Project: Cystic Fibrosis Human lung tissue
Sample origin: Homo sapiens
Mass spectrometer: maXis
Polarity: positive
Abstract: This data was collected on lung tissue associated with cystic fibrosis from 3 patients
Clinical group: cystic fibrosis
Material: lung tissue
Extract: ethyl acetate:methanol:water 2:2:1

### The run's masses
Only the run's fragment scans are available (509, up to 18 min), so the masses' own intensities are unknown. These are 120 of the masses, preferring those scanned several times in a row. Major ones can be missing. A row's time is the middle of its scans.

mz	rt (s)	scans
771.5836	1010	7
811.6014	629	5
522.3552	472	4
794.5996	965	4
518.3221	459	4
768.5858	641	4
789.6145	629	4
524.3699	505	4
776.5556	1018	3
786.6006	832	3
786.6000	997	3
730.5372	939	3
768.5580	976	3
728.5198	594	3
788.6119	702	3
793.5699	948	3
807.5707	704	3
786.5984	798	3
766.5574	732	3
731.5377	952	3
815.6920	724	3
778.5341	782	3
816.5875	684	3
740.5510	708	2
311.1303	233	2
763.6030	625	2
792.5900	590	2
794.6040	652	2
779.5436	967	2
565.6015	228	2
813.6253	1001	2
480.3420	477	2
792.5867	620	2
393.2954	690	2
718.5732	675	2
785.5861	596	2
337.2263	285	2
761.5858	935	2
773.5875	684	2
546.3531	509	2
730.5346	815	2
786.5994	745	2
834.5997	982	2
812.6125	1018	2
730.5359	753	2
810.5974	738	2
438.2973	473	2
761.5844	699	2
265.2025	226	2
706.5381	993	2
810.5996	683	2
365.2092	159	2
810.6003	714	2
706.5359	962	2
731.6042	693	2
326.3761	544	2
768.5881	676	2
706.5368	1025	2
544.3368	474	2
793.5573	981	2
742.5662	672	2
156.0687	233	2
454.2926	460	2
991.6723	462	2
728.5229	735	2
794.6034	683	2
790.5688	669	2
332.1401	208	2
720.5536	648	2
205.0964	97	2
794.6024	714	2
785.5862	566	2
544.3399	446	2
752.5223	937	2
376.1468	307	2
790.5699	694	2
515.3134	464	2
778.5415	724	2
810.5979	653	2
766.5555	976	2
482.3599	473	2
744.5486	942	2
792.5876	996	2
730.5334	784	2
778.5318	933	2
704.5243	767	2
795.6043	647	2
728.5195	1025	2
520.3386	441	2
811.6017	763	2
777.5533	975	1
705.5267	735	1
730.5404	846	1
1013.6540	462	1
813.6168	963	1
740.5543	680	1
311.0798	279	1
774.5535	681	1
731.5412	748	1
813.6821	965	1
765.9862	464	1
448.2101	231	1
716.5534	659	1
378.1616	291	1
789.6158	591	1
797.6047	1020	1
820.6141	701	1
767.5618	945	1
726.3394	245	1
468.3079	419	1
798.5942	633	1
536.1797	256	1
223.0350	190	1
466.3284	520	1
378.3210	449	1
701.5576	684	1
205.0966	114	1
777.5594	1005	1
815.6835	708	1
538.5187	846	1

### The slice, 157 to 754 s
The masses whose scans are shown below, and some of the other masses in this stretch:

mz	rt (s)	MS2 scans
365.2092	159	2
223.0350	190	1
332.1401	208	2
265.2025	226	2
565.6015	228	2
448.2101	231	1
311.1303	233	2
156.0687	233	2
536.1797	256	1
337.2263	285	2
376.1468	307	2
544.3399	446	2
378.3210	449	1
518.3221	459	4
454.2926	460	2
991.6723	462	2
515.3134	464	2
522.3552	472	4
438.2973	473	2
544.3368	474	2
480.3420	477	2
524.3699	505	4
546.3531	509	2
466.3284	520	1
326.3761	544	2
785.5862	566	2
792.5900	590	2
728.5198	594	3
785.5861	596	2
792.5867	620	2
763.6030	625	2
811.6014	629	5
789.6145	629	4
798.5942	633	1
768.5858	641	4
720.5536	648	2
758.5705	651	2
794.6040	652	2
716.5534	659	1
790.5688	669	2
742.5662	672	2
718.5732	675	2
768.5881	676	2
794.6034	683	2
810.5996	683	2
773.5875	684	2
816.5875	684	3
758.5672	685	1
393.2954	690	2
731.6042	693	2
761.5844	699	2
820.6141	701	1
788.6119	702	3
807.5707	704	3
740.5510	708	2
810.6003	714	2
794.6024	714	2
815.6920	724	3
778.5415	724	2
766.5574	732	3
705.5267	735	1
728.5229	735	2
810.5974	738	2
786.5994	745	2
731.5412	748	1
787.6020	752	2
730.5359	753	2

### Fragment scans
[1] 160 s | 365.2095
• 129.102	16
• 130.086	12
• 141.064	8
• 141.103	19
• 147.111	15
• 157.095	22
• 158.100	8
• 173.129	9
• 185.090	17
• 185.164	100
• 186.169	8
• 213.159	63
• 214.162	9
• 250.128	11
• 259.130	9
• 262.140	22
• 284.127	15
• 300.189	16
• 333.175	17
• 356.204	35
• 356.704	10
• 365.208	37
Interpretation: No formula scored well. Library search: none.

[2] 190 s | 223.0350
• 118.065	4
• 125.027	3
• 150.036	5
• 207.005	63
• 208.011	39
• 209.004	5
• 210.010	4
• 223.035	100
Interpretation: Tentative formulas, best first: C10H11N2S2+ 0.56; C9H7N2O5+ 0.39. Top candidate: [M+H]+ of C10H10N2S2. Under C10H11N2S2+: assigned product ions: 207.005 C9H7N2S2+, 150.036 C8H8NS+, 118.065 C8H8N+. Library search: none.

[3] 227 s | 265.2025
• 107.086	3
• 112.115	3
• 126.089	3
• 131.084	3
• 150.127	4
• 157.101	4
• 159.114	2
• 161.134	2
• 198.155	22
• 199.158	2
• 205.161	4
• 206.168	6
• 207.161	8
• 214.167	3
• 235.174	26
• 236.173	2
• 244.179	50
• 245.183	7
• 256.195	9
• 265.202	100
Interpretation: No formula scored well. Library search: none.

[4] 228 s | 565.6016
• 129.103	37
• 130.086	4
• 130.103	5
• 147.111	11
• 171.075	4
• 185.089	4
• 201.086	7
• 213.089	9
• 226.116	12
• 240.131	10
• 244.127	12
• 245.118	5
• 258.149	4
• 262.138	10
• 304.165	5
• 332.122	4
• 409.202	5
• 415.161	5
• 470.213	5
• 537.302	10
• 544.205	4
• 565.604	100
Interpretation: No formula scored well. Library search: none.

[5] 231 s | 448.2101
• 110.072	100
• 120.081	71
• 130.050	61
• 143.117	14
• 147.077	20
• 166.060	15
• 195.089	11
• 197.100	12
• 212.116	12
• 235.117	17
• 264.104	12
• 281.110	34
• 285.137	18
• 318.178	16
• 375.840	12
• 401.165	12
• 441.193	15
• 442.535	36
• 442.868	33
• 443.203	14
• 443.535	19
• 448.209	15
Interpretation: No formula scored well. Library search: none.

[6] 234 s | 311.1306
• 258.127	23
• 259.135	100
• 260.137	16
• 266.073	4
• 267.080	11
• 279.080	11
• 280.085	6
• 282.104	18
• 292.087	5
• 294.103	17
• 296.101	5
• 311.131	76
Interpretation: Likely Desloratadine, Clc1ccc2c(c1)CCc1cccnc1C2=C1CCNCC1 (C19H19ClN2, [M+H]+). Likely class: Benzazepines.
Candidates for C19H19ClN2 [M+H]+, with the chance of each: 0.83 Desloratadine, Clc1ccc2c(c1)CCc1cccnc1C2=C1CCNCC1; 0.04 Clc1ccc2c(c1)CCc1ccncc1C2=C1CCNCC1; 0.13 other
Fragment ions: 311.131 = C19H20ClN2+ precursor; 294.103 = C19H17ClN+ (NH3 lost); 282.104 = C18H17ClN+ (CH3N lost); 266.073 = C17H13ClN+ (C2H7N lost)

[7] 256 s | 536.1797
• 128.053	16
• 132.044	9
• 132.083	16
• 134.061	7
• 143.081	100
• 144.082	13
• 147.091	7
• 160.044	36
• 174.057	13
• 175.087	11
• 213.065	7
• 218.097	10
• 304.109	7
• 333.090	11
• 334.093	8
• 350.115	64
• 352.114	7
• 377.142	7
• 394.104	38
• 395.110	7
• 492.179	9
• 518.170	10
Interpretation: Likely CCN1CCN(C(=O)NC(C(=O)NC(C(=O)O)C2NC(C(=O)O)C(C)(C)S2)c2ccccc2)C(=O)C1=O or a close isomer (C23H29N5O8S, [M+H]+).
Fragment ions: 518.170 = C23H28N5O7S+ (H2O lost); 333.090 = C16H17N2O4S+; 175.087 = C10H11N2O+; 160.044 = C6H10NO2S+; 147.091 = C9H11N2+; 143.081 = C6H11N2O2+; 132.083 = C6H14NS+; 132.044 = C8H6NO+; 128.053 = C6H10NS+

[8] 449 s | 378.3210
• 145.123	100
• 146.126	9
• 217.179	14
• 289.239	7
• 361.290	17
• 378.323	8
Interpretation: [M+NH4]+ of C20H40O5; best candidate, uncertain: 1,6,11,16,21-pentaoxacyclopentacosane, C1CCOCCCCOCCCCOCCCCOCCCCOC1.
Candidates, with the chance of each: 0.55 1,6,11,16,21-pentaoxacyclopentacosane, C1CCOCCCCOCCCCOCCCCOCCCCOC1 as [M+NH4]+; 0.04 4-[4-[4-[4-(4-aminobutoxy)butoxy]butoxy]butoxy]butan-1-ol, NCCCCOCCCCOCCCCOCCCCOCCCCO as [M+H]+; 0.41 other
Fragment ions: 378.323 = C20H44NO5+ precursor; 289.239 = C16H33O4+ (C4H11NO lost); 217.179 = C12H25O3+; 145.123 = C8H17O2+

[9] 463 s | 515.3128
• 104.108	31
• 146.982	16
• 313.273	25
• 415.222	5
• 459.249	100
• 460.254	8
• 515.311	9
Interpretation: Precursor loses C4H8 to 459.249. No formula scored well. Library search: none.

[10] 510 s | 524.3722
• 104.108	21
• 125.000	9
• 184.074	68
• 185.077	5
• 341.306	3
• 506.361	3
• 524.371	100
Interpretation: [M+H]+ of LPC 18:0, C26H54NO7P (rule-based lipid annotation).
Fragment ions: 524.371 = C26H55NO7P+ precursor; 506.361 = C26H53NO6P+ (H2O lost); 341.306 = C21H41O3+; 104.108 = C5H14NO+

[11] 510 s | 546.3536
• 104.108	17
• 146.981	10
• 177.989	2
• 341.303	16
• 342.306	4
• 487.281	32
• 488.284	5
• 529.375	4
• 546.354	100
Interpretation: Comes out with scan 10, and the two masses fit one molecule, C26H54NO7P, as [M+H]+ there and [M+Na]+ here. Tentatively the lipid LPC 18:0 (C26H54NO7P, [M+Na]+).
Fragment ions: 546.354 = C26H54NNaO7P+ precursor; 487.281 = C23H45NaO7P+ (C3H9N lost); 341.303 = C21H41O3+; 104.108 = C5H14NO+

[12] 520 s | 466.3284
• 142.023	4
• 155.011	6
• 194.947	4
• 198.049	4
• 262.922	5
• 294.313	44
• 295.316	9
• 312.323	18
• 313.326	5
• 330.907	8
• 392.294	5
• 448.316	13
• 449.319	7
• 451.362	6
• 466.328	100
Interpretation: Ion C23H49NO6P+, likely [M+H]+ of C23H48NO6P; structure open. Likely class: Glycerophospholipids. A better scan would help confirm this.
Fragment ions: 466.328 = C23H49NO6P+ precursor; 448.316 = C23H47NO5P+ (H2O lost); 392.294 = C20H43NO4P+ (C3H6O2 lost); 312.323 = C20H42NO+; 294.313 = C20H40N+; 155.011 = C3H8O5P+

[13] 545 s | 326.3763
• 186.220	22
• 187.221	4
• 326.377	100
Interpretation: [M]+ of C22H48N: Didecyl-dimethylammonium, CCCCCCCCCC[N+](C)(C)CCCCCCCCCC, or an isomer much like it. Likely class: Organonitrogen compounds.
Fragment ions: 326.377 = C22H48N+ precursor; 186.220 = C12H28N+

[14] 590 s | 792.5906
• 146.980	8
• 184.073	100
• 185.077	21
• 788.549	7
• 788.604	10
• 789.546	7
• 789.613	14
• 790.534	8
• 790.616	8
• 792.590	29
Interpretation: Ion C46H83NO7P+, likely [M+H]+ of C46H82NO7P; structure open.

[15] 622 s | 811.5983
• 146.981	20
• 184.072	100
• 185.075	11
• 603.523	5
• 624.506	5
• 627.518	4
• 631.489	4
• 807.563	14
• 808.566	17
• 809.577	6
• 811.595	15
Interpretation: Tentatively the lipid PC 38:4 (C46H84NO8P, [M+H]+). The selected precursor is its M+1 isotope peak.

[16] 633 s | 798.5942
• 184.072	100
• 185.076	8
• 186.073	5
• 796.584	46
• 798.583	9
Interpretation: Tentative composition C45H83NO8P+.

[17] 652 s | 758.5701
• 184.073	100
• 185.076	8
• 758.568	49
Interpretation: Ion C42H81NO8P+, likely [M+H]+ of C42H80NO8P; structure open. Likely class: Glycerophospholipids.

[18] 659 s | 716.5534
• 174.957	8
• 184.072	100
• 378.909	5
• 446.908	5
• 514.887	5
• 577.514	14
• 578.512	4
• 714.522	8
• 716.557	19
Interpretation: Ion C40H79NO7P+, likely [M+H]+ of C40H78NO7P; structure open.
Fragment ions: 716.557 = C40H79NO7P+ precursor; 578.512 = C36H68NO4+

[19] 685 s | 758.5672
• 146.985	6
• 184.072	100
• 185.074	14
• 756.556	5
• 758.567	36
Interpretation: Ion C42H81NO8P+, likely [M+H]+ of C42H80NO8P; structure open.

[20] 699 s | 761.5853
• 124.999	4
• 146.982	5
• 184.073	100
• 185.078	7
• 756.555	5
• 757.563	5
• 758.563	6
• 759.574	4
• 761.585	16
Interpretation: Likely the lipid PC 34:1 (C42H82NO8P, [M+H]+). The selected precursor is its M+1 isotope peak.

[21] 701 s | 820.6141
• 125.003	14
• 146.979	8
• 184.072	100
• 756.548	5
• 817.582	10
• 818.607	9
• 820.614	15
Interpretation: Tentative composition C48H87NO7P+. A better scan would help confirm this.

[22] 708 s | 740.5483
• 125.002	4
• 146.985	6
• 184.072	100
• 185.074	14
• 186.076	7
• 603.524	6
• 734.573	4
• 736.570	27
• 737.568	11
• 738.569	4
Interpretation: Tentatively the lipid PC O-34:5 (C42H76NO7P, [M+H]+). The selected precursor is its M+2 isotope peak.

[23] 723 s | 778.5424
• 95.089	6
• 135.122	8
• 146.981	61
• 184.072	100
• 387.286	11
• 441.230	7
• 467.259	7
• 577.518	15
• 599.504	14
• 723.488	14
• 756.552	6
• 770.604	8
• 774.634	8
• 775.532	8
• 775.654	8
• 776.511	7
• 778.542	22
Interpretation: Ion C44H77NO8P+, likely [M+H]+ of C44H76NO8P; structure open. Likely class: Glycerophospholipids. A better scan would help confirm this.
Fragment ions: 778.542 = C44H77NO8P+ precursor; 723.488 = C41H72O8P+ (C3H5N lost); 599.504 = C39H67O4+; 577.518 = C37H69O4+; 387.286 = C25H39O3+

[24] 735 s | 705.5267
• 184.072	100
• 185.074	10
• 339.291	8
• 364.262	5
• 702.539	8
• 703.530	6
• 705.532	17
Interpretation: Likely the lipid PC 30:1 (C38H74NO8P, [M+H]+). The selected precursor is its M+1 isotope peak.

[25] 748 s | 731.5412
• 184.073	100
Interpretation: The ion is C40H77NO8P+. The selected precursor is its M+1 isotope peak.

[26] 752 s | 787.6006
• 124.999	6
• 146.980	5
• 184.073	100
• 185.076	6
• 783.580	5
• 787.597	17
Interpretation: The ion is C44H85NO8P+. Likely class: Glycerophospholipids. The selected precursor is its M+1 isotope peak.

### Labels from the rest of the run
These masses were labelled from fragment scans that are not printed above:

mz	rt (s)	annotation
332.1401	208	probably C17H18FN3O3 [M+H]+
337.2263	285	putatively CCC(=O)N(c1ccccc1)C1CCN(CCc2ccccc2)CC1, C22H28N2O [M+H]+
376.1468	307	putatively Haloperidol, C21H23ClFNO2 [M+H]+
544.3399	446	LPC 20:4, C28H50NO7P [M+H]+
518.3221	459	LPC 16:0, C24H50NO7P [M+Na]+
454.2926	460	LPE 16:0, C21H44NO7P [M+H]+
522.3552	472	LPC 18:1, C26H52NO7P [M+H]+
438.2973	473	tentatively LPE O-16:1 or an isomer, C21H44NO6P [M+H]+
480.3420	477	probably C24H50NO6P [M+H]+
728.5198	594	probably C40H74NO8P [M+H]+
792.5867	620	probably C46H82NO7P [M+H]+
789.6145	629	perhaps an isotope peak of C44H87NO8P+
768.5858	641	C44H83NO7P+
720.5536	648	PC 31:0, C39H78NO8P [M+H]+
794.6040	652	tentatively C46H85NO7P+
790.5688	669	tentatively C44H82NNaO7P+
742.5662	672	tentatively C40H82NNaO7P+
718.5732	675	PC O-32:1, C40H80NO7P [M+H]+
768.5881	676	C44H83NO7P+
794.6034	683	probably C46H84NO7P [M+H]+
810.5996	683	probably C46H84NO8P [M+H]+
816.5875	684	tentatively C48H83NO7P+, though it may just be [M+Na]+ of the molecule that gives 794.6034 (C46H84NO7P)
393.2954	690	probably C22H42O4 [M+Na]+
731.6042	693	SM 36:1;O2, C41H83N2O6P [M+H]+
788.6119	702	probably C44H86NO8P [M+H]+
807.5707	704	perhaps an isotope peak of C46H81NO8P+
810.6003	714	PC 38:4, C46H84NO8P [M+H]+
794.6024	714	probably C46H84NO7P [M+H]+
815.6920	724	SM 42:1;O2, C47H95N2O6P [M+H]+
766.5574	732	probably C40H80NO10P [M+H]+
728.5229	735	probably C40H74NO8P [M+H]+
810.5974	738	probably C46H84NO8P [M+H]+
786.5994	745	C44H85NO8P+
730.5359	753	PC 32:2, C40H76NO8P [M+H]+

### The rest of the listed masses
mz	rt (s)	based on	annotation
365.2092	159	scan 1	unknown
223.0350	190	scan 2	unknown
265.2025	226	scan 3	unknown
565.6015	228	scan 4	unknown
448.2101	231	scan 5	unknown
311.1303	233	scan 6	likely Desloratadine, C19H19ClN2 [M+H]+
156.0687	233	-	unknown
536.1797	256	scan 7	likely CCN1CCN(C(=O)NC(C(=O)NC(C(=O)O)C2NC(C(=O)O)C(C)(C)S2)c2ccccc2)C(=O)C1=O or an isomer, C23H29N5O8S [M+H]+
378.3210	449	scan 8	tentatively 1,6,11,16,21-pentaoxacyclopentacosane, C20H40O5 [M+NH4]+, usually a lab contaminant
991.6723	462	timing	probably [2M+H]+ of the molecule that gives 518.3221 (LPC 16:0)
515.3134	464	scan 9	unknown
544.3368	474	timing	probably [M+Na]+ of the molecule that gives 522.3552 (LPC 18:1)
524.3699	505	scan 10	LPC 18:0, C26H54NO7P [M+H]+
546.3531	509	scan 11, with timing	probably [M+Na]+ of the molecule that gives 524.3699 (LPC 18:0)
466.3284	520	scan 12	probably C23H48NO6P [M+H]+
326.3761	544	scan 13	Didecyl-dimethylammonium or an isomer, C22H48N [M]+, usually a lab contaminant
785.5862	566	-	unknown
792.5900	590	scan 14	probably C46H82NO7P [M+H]+
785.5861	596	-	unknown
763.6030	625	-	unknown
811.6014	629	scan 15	perhaps an isotope peak of C46H85NO8P+
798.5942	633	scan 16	perhaps an isotope peak of C45H83NO8P+
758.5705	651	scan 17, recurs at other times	probably C42H80NO8P [M+H]+ (perhaps background, or a peak's tail)
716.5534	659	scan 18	probably C40H78NO7P [M+H]+
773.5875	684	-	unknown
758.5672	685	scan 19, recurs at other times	probably C42H80NO8P [M+H]+ (perhaps background, or a peak's tail)
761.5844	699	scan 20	perhaps an isotope peak of C42H83NO8P+
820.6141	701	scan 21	tentatively C48H87NO7P+
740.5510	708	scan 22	perhaps an isotope peak of C42H77NO7P+
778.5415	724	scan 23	probably C44H76NO8P [M+H]+
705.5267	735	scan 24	perhaps an isotope peak of C38H75NO8P+
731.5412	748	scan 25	perhaps an isotope peak of C40H77NO8P+
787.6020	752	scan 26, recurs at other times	perhaps an isotope peak of C44H85NO8P+ (perhaps background, or a peak's tail)

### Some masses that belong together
- At 459 s, 2 masses probably come from one molecule, LPC 16:0 (C24H50NO7P): 518.3221 [M+Na]+ and 991.6723 [2M+H]+.
- At 472 s, 2 masses probably come from one molecule, LPC 18:1 (C26H52NO7P): 522.3552 [M+H]+ and 544.3368 [M+Na]+.
- At 505 s, 2 masses probably come from one molecule, LPC 18:0 (C26H54NO7P): 524.3699 [M+H]+ and 546.3531 [M+Na]+.